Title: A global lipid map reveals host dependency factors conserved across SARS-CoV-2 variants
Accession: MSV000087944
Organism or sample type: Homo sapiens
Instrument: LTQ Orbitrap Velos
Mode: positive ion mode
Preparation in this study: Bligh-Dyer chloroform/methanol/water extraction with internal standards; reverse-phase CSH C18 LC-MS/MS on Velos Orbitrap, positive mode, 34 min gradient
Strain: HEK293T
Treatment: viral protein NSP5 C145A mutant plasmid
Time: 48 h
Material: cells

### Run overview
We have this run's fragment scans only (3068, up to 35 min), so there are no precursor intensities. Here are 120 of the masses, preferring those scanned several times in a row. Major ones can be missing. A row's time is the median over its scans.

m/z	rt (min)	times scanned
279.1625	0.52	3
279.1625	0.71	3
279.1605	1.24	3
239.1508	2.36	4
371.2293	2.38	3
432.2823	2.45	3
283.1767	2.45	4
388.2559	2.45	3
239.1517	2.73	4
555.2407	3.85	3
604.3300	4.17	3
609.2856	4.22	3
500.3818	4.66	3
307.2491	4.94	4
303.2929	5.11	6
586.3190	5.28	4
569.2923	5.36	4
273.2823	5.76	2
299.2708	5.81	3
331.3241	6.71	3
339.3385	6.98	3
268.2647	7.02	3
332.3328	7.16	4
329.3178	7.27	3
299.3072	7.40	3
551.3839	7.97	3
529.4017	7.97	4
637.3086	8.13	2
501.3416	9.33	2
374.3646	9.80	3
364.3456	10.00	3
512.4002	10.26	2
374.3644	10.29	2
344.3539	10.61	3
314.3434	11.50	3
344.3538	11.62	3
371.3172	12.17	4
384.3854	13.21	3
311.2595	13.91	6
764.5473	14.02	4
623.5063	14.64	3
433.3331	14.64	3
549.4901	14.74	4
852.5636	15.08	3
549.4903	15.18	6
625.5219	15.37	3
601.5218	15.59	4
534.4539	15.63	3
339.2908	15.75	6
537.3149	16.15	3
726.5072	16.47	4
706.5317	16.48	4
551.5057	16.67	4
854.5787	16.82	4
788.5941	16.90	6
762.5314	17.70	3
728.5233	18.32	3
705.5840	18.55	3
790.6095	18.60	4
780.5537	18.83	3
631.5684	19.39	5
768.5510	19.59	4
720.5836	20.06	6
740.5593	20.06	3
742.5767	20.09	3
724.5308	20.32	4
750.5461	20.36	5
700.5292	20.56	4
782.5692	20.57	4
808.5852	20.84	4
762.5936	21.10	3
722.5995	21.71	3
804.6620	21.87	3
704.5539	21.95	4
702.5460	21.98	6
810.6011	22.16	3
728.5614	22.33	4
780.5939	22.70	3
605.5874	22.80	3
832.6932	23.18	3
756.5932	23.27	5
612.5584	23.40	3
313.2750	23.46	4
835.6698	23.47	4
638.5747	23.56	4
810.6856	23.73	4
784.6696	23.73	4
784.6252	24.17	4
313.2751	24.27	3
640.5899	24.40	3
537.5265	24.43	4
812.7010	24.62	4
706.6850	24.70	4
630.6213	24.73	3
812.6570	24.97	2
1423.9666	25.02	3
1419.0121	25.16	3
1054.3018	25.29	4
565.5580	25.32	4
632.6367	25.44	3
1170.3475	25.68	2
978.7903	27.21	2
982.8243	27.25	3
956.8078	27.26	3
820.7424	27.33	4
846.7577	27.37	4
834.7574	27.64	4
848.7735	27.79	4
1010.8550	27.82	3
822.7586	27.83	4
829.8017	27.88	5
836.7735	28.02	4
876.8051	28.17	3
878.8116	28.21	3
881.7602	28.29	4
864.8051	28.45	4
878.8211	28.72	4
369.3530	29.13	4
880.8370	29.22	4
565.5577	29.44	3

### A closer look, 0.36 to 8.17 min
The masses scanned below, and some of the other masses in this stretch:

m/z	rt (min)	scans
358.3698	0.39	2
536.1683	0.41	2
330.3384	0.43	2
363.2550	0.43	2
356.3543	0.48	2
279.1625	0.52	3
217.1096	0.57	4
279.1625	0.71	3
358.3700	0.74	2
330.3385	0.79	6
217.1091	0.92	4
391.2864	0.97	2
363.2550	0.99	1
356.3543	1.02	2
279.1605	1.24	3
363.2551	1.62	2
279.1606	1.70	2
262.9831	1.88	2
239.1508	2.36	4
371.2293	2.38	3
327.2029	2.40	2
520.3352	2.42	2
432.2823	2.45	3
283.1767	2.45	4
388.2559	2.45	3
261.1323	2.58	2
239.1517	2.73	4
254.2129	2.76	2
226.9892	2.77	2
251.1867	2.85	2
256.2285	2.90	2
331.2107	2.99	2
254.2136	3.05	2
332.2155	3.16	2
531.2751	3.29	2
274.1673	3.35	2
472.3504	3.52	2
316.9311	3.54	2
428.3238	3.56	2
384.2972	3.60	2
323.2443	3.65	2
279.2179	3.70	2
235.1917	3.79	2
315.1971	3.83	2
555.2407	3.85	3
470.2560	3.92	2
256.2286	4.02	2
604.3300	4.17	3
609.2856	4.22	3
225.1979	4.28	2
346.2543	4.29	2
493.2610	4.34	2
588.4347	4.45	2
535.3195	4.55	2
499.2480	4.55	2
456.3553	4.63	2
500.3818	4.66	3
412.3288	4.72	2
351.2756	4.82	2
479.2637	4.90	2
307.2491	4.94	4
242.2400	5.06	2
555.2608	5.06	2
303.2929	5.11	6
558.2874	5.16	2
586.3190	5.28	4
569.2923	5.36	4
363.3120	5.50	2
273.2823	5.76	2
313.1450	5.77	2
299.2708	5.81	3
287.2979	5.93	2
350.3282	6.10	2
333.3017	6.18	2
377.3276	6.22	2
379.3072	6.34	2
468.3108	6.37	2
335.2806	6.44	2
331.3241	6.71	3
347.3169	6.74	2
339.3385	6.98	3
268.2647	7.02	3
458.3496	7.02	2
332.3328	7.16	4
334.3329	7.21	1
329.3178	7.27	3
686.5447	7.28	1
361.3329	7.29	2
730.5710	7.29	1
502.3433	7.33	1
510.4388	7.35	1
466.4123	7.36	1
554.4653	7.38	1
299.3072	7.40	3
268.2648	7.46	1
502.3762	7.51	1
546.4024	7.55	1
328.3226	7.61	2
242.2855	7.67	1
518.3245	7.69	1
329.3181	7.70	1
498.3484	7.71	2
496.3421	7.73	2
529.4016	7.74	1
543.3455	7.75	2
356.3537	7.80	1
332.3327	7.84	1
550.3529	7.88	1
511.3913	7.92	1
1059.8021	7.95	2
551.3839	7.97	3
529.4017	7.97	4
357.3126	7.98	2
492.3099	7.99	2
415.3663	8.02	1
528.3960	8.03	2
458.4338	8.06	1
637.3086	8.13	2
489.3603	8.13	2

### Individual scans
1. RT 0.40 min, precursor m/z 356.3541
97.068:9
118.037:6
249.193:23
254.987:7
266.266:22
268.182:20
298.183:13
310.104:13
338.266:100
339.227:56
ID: Best ion formula, uncertain: C22H46NO2+. Some main peaks are unassigned, so the spectrum may be mixed.

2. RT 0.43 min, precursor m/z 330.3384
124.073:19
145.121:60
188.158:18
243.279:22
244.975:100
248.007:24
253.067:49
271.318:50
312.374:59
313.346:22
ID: Best ion formula, uncertain: C20H44NO2+. Some main peaks are unassigned, so the spectrum may be mixed.

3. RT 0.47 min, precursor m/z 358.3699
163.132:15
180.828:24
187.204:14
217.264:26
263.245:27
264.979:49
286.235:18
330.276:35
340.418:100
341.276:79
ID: Ion formula C22H48NO2+; adduct and structure open. A better scan would help confirm this. Some main peaks are unassigned, so the spectrum may be mixed.

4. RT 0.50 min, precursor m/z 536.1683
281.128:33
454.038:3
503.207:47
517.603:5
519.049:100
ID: Likely siloxane background ion. A better scan would help confirm this.

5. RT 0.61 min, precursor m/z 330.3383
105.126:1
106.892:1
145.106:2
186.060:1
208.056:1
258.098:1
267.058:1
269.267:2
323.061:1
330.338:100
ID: Best ion formula, uncertain: C20H44NO2+.

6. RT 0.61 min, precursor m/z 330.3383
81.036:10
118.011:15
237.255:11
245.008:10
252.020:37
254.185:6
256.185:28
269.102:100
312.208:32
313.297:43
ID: Best ion formula, uncertain: C20H44NO2+. Some main peaks are unassigned, so the spectrum may be mixed.

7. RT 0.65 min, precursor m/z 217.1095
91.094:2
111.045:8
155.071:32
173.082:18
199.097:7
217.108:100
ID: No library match. Formula: undetermined. Fragments with one fitting formula: 173.082 C8H13O4+, 155.071 C8H11O3+, 111.045 C6H7O2+.

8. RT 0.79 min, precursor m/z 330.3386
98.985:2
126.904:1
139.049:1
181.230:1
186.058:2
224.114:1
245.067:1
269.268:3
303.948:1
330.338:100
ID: Best ion formula, uncertain: C20H44NO2+. A better scan would help confirm this.

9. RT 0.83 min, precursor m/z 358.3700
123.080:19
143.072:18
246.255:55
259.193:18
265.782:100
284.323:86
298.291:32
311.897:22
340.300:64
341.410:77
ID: Best ion formula, uncertain: C22H48NO2+. A better scan would help confirm this. Some main peaks are unassigned, so the spectrum may be mixed.

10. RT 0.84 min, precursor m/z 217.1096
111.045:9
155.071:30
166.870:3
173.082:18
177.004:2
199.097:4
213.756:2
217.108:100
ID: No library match. Formula: undetermined. Fragments with one fitting formula: 173.082 C8H13O4+, 155.071 C8H11O3+.

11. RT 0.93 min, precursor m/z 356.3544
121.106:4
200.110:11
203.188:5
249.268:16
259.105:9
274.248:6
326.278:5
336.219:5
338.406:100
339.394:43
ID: Ion formula C22H46NO2+; adduct and structure open. A better scan would help confirm this. Some main peaks are unassigned, so the spectrum may be mixed.

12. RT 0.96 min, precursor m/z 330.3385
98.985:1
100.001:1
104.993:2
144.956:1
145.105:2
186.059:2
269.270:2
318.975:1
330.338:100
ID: Ion formula C20H44NO2+; adduct and structure open. A better scan would help confirm this.

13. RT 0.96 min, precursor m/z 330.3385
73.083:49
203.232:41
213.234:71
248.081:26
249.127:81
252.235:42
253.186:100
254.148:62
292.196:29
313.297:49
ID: Best ion formula, uncertain: C20H44NO2+. A better scan would help confirm this. Some main peaks are unassigned, so the spectrum may be mixed.

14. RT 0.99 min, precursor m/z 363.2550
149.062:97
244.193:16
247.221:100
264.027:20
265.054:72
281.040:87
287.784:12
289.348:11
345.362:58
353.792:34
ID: Best ion formula, uncertain: C22H35O4+. A better scan would help confirm this. Some main peaks are unassigned, so the spectrum may be mixed.

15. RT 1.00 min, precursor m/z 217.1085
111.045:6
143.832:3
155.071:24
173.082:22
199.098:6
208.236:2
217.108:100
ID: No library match. Tentative formulas, best first: C10H17O5+ 0.82. The first would be C10H16O5 as [M+H]+. Under C10H17O5+: peaks explained: 199.098 C10H15O4+, 173.082 C8H13O4+, 155.071 C8H11O3+, 111.045 C6H7O2+. Mass differences fit H2O to 199.098.

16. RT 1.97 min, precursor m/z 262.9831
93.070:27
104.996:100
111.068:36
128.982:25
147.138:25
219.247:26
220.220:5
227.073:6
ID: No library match. Formula: undetermined.

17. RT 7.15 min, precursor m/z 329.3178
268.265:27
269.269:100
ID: Ion formula C19H41N2O2+; adduct and structure open. A better scan would help confirm this. Some main peaks are unassigned, so the spectrum may be mixed.

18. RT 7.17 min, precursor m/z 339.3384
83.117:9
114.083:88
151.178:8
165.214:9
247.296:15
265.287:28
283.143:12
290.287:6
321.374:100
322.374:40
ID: Best ion formula, uncertain: C21H43N2O+. A better scan would help confirm this. Some main peaks are unassigned, so the spectrum may be mixed.

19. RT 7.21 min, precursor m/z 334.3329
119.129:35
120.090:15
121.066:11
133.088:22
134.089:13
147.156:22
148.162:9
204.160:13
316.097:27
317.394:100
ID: Best ion formula, uncertain: C19H44NO3+. Another ion of the same compound would help confirm this. Some main peaks are unassigned, so the spectrum may be mixed.

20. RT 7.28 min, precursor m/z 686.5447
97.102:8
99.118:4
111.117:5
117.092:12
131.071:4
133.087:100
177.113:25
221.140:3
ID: [M+NH4]+ of C35H72O11; a weak lead is CCCCCCCCCCCCCCCOCCOCCOCCOCCOCCOCCOCCOCCOCCOCCO or something close to it. Likely class: Organooxygen compounds.
Assigned peaks:
  97.102 C7H13+
  111.117 C8H15+
  117.092 C6H13O2+
  131.071 C6H11O3+
  133.087 C6H13O3+
  177.113 C8H17O4+
Candidates for C35H72O11 [M+NH4]+, with the chance of each:
  CCCCCCCCCCCCCCCOCCOCCOCCOCCOCCOCCOCCOCCOCCOCCO (0.32)
  other (0.68)

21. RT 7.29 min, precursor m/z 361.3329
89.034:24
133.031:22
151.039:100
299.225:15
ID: Ion formula C21H45O4+; adduct and structure open. A better scan would help confirm this.

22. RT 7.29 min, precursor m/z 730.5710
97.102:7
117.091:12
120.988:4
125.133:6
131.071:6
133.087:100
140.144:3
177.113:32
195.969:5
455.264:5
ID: [M+NH4]+ of C37H76O12; a weak lead is CCCCCCCCCCCCCCCOCCOCCOCCOCCOCCOCCOCCOCCOCCOCCOCCO or something close to it. Likely class: Organooxygen compounds.
Assigned peaks:
  97.102 C7H13+
  117.091 C6H13O2+
  125.133 C9H17+
  131.071 C6H11O3+
  133.087 C6H13O3+
  177.113 C8H17O4+
Candidates for C37H76O12 [M+NH4]+, with the chance of each:
  CCCCCCCCCCCCCCCOCCOCCOCCOCCOCCOCCOCCOCCOCCOCCOCCO (0.33)
  other (0.67)

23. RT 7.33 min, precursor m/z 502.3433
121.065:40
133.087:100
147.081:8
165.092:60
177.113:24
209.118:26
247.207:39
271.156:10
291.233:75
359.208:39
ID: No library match. Formula: undetermined. Fragments with one fitting formula: 165.092 C10H13O2+, 133.087 C6H13O3+, 121.065 C8H9O+. Commonly read as 133.087 (polyethylene glycol unit), though other structures fit.

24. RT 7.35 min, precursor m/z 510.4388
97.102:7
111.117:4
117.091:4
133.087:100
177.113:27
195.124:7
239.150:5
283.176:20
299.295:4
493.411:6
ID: [M+NH4]+ of C27H56O7; a weak lead is CCCCCCCCCCCCCCCOCCOCCOCCOCCOCCOCCO or something close to it. Likely class: Organooxygen compounds.
Assigned peaks:
  97.102 C7H13+
  111.117 C8H15+
  117.091 C6H13O2+
  195.124 C8H19O5+
  239.150 C10H23O6+
  283.176 C12H27O7+
  493.411 C27H57O7+ (NH3 lost)
Candidates for C27H56O7 [M+NH4]+, with the chance of each:
  CCCCCCCCCCCCCCCOCCOCCOCCOCCOCCOCCO (0.27)
  other (0.73)

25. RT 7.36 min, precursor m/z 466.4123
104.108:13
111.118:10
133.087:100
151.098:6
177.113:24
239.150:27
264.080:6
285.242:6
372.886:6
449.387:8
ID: [M+NH4]+ of C25H52O6; a weak lead is CCCCCCCCCCCCCCCOCCOCCOCCOCCOCCO or something close to it.
Assigned peaks:
  111.118 C8H15+
  239.150 C10H23O6+
  449.387 C25H53O6+ (NH3 lost)

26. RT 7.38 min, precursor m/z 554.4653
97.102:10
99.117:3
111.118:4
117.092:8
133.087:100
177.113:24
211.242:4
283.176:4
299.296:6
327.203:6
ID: [M+NH4]+ of C29H60O8; a weak lead is CCCCCCCCCCCCCCCOCCOCCOCCOCCOCCOCCOCCO or something close to it. Likely class: Organooxygen compounds.
Assigned peaks:
  97.102 C7H13+
  117.092 C6H13O2+
  211.242 C15H31+
  299.296 C19H39O2+
  327.203 C14H31O8+
Candidates for C29H60O8 [M+NH4]+, with the chance of each:
  CCCCCCCCCCCCCCCOCCOCCOCCOCCOCCOCCOCCO (0.32)
  other (0.68)

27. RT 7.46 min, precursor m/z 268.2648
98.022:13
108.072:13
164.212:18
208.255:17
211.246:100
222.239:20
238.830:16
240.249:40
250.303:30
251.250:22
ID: Best ion formula, uncertain: C17H34NO+. A better scan would help confirm this. Some main peaks are unassigned, so the spectrum may be mixed.

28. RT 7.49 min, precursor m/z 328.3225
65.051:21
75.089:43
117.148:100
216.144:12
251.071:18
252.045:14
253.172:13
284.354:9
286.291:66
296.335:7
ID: Ion formula C20H42NO2+; adduct and structure open. Some main peaks are unassigned, so the spectrum may be mixed.

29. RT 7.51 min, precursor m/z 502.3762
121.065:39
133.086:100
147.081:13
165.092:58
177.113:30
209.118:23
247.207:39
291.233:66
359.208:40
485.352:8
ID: [M+NH4]+ of C27H48O7; a weak lead is CCCCCCCCCc1ccc(OCCOCCOCCOCCOCCOCCO)cc1 or something close to it. Likely class: Benzene and substituted derivatives.
Assigned peaks:
  121.065 C8H9O+
  147.081 C10H11O+
  165.092 C10H13O2+
  209.118 C12H17O3+
  247.207 C17H27O+
  359.208 C18H31O7+
Candidates for C27H48O7 [M+NH4]+, with the chance of each:
  CCCCCCCCCc1ccc(OCCOCCOCCOCCOCCOCCO)cc1 (0.37)
  CCCCCCC(C)(C)c1ccc(OCCOCCOCCOCCOCCOCCO)cc1 (0.29)
  CCC(C)CCC(CC)c1ccc(OCCOCCOCCOCCOCCOCCO)cc1 (0.04)
  other (0.30)

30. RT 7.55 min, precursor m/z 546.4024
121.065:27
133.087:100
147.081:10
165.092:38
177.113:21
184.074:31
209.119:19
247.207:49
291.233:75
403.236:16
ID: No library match. Tentative formulas, best first: C29H56NO8+ 0.84. Under C29H56NO8+: fragments: 403.236 C20H35O8+, 291.233 C19H31O2+, 247.207 C17H27O+, 209.119 C12H17O3+, 165.092 C10H13O2+, 147.081 C10H11O+, 121.065 C8H9O+.

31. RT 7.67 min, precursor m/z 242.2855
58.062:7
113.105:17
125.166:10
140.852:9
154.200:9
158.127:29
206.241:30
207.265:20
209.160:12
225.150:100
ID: Best ion formula, uncertain: C16H36N+. Some main peaks are unassigned, so the spectrum may be mixed.

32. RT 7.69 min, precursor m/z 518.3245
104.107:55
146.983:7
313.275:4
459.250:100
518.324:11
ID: Likely the lipid LPC 16:0 (C24H50NO7P, [M+Na]+).
Assigned peaks:
  104.107 C5H14NO+
  146.983 C2H5NaO4P+
  459.250 C21H41NaO7P+ (C3H9N lost)
  518.324 C24H50NNaO7P+ (precursor)

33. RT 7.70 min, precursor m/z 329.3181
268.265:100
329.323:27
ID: Best ion formula, uncertain: C19H41N2O2+.
Assigned peaks:
  268.265 C17H34NO+ (C2H7NO lost)
Candidates for C19H40N2O2 [M+H]+, with the chance of each:
  N,N-dimethyl-3-(tetradecanoylamino)propan-1-amine oxide, CCCCCCCCCCCCCC(=O)NCCC[N+](C)(C)[O-] (0.26)
  other (0.74)

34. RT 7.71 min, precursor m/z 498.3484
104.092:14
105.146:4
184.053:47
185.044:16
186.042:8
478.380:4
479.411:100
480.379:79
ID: Best ion formula, uncertain: C24H51NO7P+. What was isolated is the M+2 isotope of that ion.

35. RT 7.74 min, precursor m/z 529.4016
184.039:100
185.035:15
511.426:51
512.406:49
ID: Best ion formula, uncertain: C32H53N2O4+. A better scan would help confirm this.

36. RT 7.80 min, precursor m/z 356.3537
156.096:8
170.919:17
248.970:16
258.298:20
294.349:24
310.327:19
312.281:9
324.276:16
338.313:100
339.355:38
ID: Best ion formula, uncertain: C22H46NO2+. Some main peaks are unassigned, so the spectrum may be mixed.

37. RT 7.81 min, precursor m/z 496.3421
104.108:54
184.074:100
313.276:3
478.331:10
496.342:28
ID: Elutes with scan 32, and the two masses fit one molecule, C24H50NO7P, as [M+Na]+ there and [M+H]+ here. [M+H]+ of LPC 16:0, C24H50NO7P (rule-based lipid annotation).
Assigned peaks:
  104.108 C5H14NO+
  184.074 C5H15NO4P+
  478.331 C24H49NO6P+ (H2O lost)
  496.342 C24H51NO7P+ (precursor)

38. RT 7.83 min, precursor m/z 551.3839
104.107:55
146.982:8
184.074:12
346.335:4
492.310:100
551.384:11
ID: Best ion formula, uncertain: C32H52N2NaO4+. Another ion of the same compound would help confirm this.
Assigned peaks:
  104.107 C5H14NO+
  492.310 C29H43NNaO4+ (C3H9N lost)
  551.384 C32H52N2NaO4+ (precursor)

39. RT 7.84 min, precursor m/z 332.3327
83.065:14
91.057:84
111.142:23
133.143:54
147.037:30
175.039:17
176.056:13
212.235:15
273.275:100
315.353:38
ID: Ion formula C23H42N+; adduct and structure open. A better scan would help confirm this. Some main peaks are unassigned, so the spectrum may be mixed.

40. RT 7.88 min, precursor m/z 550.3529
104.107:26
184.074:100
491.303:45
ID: Ion C27H53NO8P+, likely [M+H]+ of C27H52NO8P; structure open. Likely class: Glycerophospholipids.
Assigned peaks:
  104.107 C5H14NO+
  184.074 C5H15NO4P+
Candidates for C27H53NO8P [M+H]+, with the chance of each:
  CCCCCCCCC=CCCCCCCCC(=O)OCC(COP(=O)(O)OCC[N+](C)(C)C)OC=O (0.18)
  CCCCCCCCC=CCCCCCCCC(=O)OC(COC=O)COP(=O)(O)OCC[N+](C)(C)C (0.06)
  other (0.76)

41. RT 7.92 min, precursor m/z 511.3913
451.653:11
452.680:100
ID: Best ion formula, uncertain: C32H51N2O3+. Another ion of the same compound would help confirm this. Some main peaks are unassigned, so the spectrum may be mixed.

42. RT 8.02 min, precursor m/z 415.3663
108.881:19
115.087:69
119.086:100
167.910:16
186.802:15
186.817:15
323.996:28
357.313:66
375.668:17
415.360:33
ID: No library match. Formula: undetermined. Fragments with one fitting formula: 119.086 C9H11+, 115.087 C5H11N2O+.

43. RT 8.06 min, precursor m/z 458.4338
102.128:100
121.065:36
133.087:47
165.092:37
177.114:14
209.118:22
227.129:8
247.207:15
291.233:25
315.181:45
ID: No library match. Formula: undetermined. Fragments with one fitting formula: 165.092 C10H13O2+, 133.087 C6H13O3+, 121.065 C8H9O+, 102.128 C6H16N+. Commonly read as 133.087 (polyethylene glycol unit), though other structures fit.

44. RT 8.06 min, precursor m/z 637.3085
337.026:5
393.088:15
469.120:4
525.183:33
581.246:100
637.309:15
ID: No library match. Tentative formulas, best first: C29H49O15+ 0.89. The first would be C29H48O15 as [M+H]+. Under C29H49O15+: fragments: 581.246 C25H41O15+, 525.183 C21H33O15+, 393.088 C11H21O15+. Mass differences fit C4H8 to 581.246.

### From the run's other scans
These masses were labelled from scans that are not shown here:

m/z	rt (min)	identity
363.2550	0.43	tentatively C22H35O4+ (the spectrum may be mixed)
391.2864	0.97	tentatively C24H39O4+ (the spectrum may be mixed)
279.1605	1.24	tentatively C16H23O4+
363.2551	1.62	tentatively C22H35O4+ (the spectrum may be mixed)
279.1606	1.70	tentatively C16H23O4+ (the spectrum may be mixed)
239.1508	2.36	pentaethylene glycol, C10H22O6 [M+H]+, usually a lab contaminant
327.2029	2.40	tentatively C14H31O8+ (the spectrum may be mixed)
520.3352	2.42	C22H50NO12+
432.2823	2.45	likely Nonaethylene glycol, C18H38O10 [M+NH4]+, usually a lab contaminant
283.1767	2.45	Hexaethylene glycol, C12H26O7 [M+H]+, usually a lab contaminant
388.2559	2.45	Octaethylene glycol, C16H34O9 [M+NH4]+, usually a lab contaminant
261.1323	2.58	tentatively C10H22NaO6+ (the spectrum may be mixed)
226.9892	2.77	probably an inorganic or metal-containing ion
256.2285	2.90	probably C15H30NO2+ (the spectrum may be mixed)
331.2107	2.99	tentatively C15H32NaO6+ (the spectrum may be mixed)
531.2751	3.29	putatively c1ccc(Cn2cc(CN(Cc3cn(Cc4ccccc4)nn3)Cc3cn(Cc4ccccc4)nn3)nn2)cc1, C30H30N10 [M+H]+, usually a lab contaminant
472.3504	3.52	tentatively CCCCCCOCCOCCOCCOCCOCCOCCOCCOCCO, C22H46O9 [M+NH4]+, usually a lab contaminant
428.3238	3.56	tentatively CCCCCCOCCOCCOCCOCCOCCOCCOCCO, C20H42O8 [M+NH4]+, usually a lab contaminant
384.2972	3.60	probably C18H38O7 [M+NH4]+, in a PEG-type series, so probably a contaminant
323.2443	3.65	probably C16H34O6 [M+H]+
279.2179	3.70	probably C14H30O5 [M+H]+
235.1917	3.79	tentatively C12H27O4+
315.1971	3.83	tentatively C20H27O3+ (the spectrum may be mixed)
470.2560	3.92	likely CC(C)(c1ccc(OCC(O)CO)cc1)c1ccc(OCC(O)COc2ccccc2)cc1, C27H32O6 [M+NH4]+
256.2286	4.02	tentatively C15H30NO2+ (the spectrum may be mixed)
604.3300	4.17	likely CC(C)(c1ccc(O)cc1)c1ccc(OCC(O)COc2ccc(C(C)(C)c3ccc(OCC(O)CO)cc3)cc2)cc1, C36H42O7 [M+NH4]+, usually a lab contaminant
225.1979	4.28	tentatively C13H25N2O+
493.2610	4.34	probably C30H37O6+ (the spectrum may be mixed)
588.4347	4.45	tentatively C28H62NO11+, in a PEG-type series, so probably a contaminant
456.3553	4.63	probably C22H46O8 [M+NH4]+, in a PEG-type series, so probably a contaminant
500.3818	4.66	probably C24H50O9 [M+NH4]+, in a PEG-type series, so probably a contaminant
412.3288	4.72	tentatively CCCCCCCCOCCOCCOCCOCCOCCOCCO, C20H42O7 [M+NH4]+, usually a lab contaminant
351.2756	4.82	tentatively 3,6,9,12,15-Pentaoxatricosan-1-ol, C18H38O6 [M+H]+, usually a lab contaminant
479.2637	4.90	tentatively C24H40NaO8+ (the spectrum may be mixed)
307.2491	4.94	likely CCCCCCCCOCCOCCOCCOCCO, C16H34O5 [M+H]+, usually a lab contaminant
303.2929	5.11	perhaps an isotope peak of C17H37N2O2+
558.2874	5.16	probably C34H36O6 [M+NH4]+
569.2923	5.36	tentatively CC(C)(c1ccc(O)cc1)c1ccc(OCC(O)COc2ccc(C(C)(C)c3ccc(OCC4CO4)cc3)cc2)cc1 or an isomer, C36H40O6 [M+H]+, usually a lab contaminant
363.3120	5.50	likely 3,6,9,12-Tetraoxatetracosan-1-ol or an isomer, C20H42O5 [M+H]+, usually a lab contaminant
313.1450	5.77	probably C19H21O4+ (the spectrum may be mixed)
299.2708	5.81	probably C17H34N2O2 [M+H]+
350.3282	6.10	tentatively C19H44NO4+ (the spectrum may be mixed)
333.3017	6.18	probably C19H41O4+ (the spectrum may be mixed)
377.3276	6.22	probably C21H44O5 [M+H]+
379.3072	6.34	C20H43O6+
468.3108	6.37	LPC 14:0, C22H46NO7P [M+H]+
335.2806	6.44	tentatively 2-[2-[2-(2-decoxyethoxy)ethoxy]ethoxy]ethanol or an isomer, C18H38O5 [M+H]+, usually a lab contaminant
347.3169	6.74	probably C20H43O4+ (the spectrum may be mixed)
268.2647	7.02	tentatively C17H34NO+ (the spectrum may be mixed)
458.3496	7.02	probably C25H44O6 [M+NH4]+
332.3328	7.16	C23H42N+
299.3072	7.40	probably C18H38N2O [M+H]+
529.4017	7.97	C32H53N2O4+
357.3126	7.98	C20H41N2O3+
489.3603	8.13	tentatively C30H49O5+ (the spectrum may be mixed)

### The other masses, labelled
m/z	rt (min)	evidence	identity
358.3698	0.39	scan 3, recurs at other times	probably C22H48NO2+ (the spectrum may be mixed) (perhaps background, or a peak's tail)
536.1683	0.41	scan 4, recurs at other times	probably a siloxane background ion (perhaps background, or a peak's tail)
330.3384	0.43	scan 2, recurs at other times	tentatively C20H44NO2+ (the spectrum may be mixed) (perhaps background, or a peak's tail)
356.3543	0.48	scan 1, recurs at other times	tentatively C22H46NO2+ (the spectrum may be mixed) (perhaps background, or a peak's tail)
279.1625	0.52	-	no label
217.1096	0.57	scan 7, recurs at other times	no label (perhaps background, or a peak's tail)
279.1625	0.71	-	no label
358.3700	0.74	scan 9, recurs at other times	tentatively C22H48NO2+ (the spectrum may be mixed) (perhaps background, or a peak's tail)
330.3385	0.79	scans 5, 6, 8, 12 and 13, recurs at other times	tentatively C20H44NO2+ (perhaps background, or a peak's tail)
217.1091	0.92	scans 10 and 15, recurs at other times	no label (perhaps background, or a peak's tail)
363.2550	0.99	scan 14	tentatively C22H35O4+ (the spectrum may be mixed)
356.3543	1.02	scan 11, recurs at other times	probably C22H46NO2+ (the spectrum may be mixed) (perhaps background, or a peak's tail)
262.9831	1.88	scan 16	no label
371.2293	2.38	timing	probably [M+H]+ of the molecule that gives 388.2559 (Octaethylene glycol), usually a lab contaminant
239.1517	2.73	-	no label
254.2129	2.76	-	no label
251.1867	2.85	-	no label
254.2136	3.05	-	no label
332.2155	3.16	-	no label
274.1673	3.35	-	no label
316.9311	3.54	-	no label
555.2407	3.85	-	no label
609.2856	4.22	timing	probably [M+Na]+ of the molecule that gives 604.3300 (C36H42O7), usually a lab contaminant
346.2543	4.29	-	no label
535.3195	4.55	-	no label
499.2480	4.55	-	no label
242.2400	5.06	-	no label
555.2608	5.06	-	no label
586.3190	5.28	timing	probably [M+NH4]+ of the molecule that gives 569.2923 (C36H40O6), usually a lab contaminant
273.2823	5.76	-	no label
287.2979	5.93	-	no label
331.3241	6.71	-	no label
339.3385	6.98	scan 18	tentatively C21H43N2O+ (the spectrum may be mixed)
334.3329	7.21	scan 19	tentatively C19H44NO3+ (the spectrum may be mixed)
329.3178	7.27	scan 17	probably C19H41N2O2+ (the spectrum may be mixed)
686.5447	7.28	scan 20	tentatively CCCCCCCCCCCCCCCOCCOCCOCCOCCOCCOCCOCCOCCOCCOCCO or an isomer, C35H72O11 [M+NH4]+, usually a lab contaminant
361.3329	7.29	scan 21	probably C21H45O4+
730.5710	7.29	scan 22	tentatively CCCCCCCCCCCCCCCOCCOCCOCCOCCOCCOCCOCCOCCOCCOCCOCCO or an isomer, C37H76O12 [M+NH4]+, usually a lab contaminant
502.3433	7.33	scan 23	no label
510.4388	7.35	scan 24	tentatively CCCCCCCCCCCCCCCOCCOCCOCCOCCOCCOCCO or an isomer, C27H56O7 [M+NH4]+, usually a lab contaminant
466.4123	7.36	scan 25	tentatively CCCCCCCCCCCCCCCOCCOCCOCCOCCOCCO or an isomer, C25H52O6 [M+NH4]+, usually a lab contaminant
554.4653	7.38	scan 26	tentatively CCCCCCCCCCCCCCCOCCOCCOCCOCCOCCOCCOCCO or an isomer, C29H60O8 [M+NH4]+, usually a lab contaminant
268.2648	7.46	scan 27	tentatively C17H34NO+ (the spectrum may be mixed)
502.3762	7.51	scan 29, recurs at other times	tentatively CCCCCCCCCc1ccc(OCCOCCOCCOCCOCCOCCO)cc1 or an isomer, C27H48O7 [M+NH4]+, usually a lab contaminant (perhaps background, or a peak's tail)
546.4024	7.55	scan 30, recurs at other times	no label (perhaps background, or a peak's tail)
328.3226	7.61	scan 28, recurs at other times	probably C20H42NO2+ (the spectrum may be mixed) (perhaps background, or a peak's tail)
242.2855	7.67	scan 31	tentatively C16H36N+ (the spectrum may be mixed)
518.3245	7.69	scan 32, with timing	probably [M+Na]+ of the molecule that gives 496.3421 (LPC 16:0)
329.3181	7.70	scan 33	tentatively C19H41N2O2+
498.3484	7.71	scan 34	perhaps an isotope peak of C24H51NO7P+
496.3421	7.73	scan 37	LPC 16:0, C24H50NO7P [M+H]+
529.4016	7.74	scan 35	tentatively C32H53N2O4+
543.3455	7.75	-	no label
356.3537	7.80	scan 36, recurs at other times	tentatively C22H46NO2+ (the spectrum may be mixed) (perhaps background, or a peak's tail)
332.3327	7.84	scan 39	probably C23H42N+ (the spectrum may be mixed)
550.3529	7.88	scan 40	probably C27H52NO8P [M+H]+
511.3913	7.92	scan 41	tentatively C32H51N2O3+ (the spectrum may be mixed)
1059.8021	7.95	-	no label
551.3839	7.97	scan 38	tentatively C32H52N2NaO4+
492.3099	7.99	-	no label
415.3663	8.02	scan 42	no label
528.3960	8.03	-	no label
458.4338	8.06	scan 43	no label
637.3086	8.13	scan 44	no label

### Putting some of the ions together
- At 2.45 min, 2 masses probably come from one molecule, Octaethylene glycol (C16H34O9), usually a lab contaminant: 388.2559 [M+NH4]+ and 371.2293 [M+H]+.
- At 4.17 min, 2 masses probably come from one molecule, likely CC(C)(c1ccc(O)cc1)c1ccc(OCC(O)COc2ccc(C(C)(C)c3ccc(OCC(O)CO)cc3)cc2)cc1 (C36H42O7), usually a lab contaminant: 604.3300 [M+NH4]+ and 609.2856 [M+Na]+.
- At 5.36 min, 2 masses probably come from one molecule, tentatively CC(C)(c1ccc(O)cc1)c1ccc(OCC(O)COc2ccc(C(C)(C)c3ccc(OCC4CO4)cc3)cc2)cc1 or an isomer (C36H40O6), usually a lab contaminant: 569.2923 [M+H]+ and 586.3190 [M+NH4]+.
- At 7.73 min, 2 masses probably come from one molecule, LPC 16:0 (C24H50NO7P): 496.3421 [M+H]+ and 518.3245 [M+Na]+.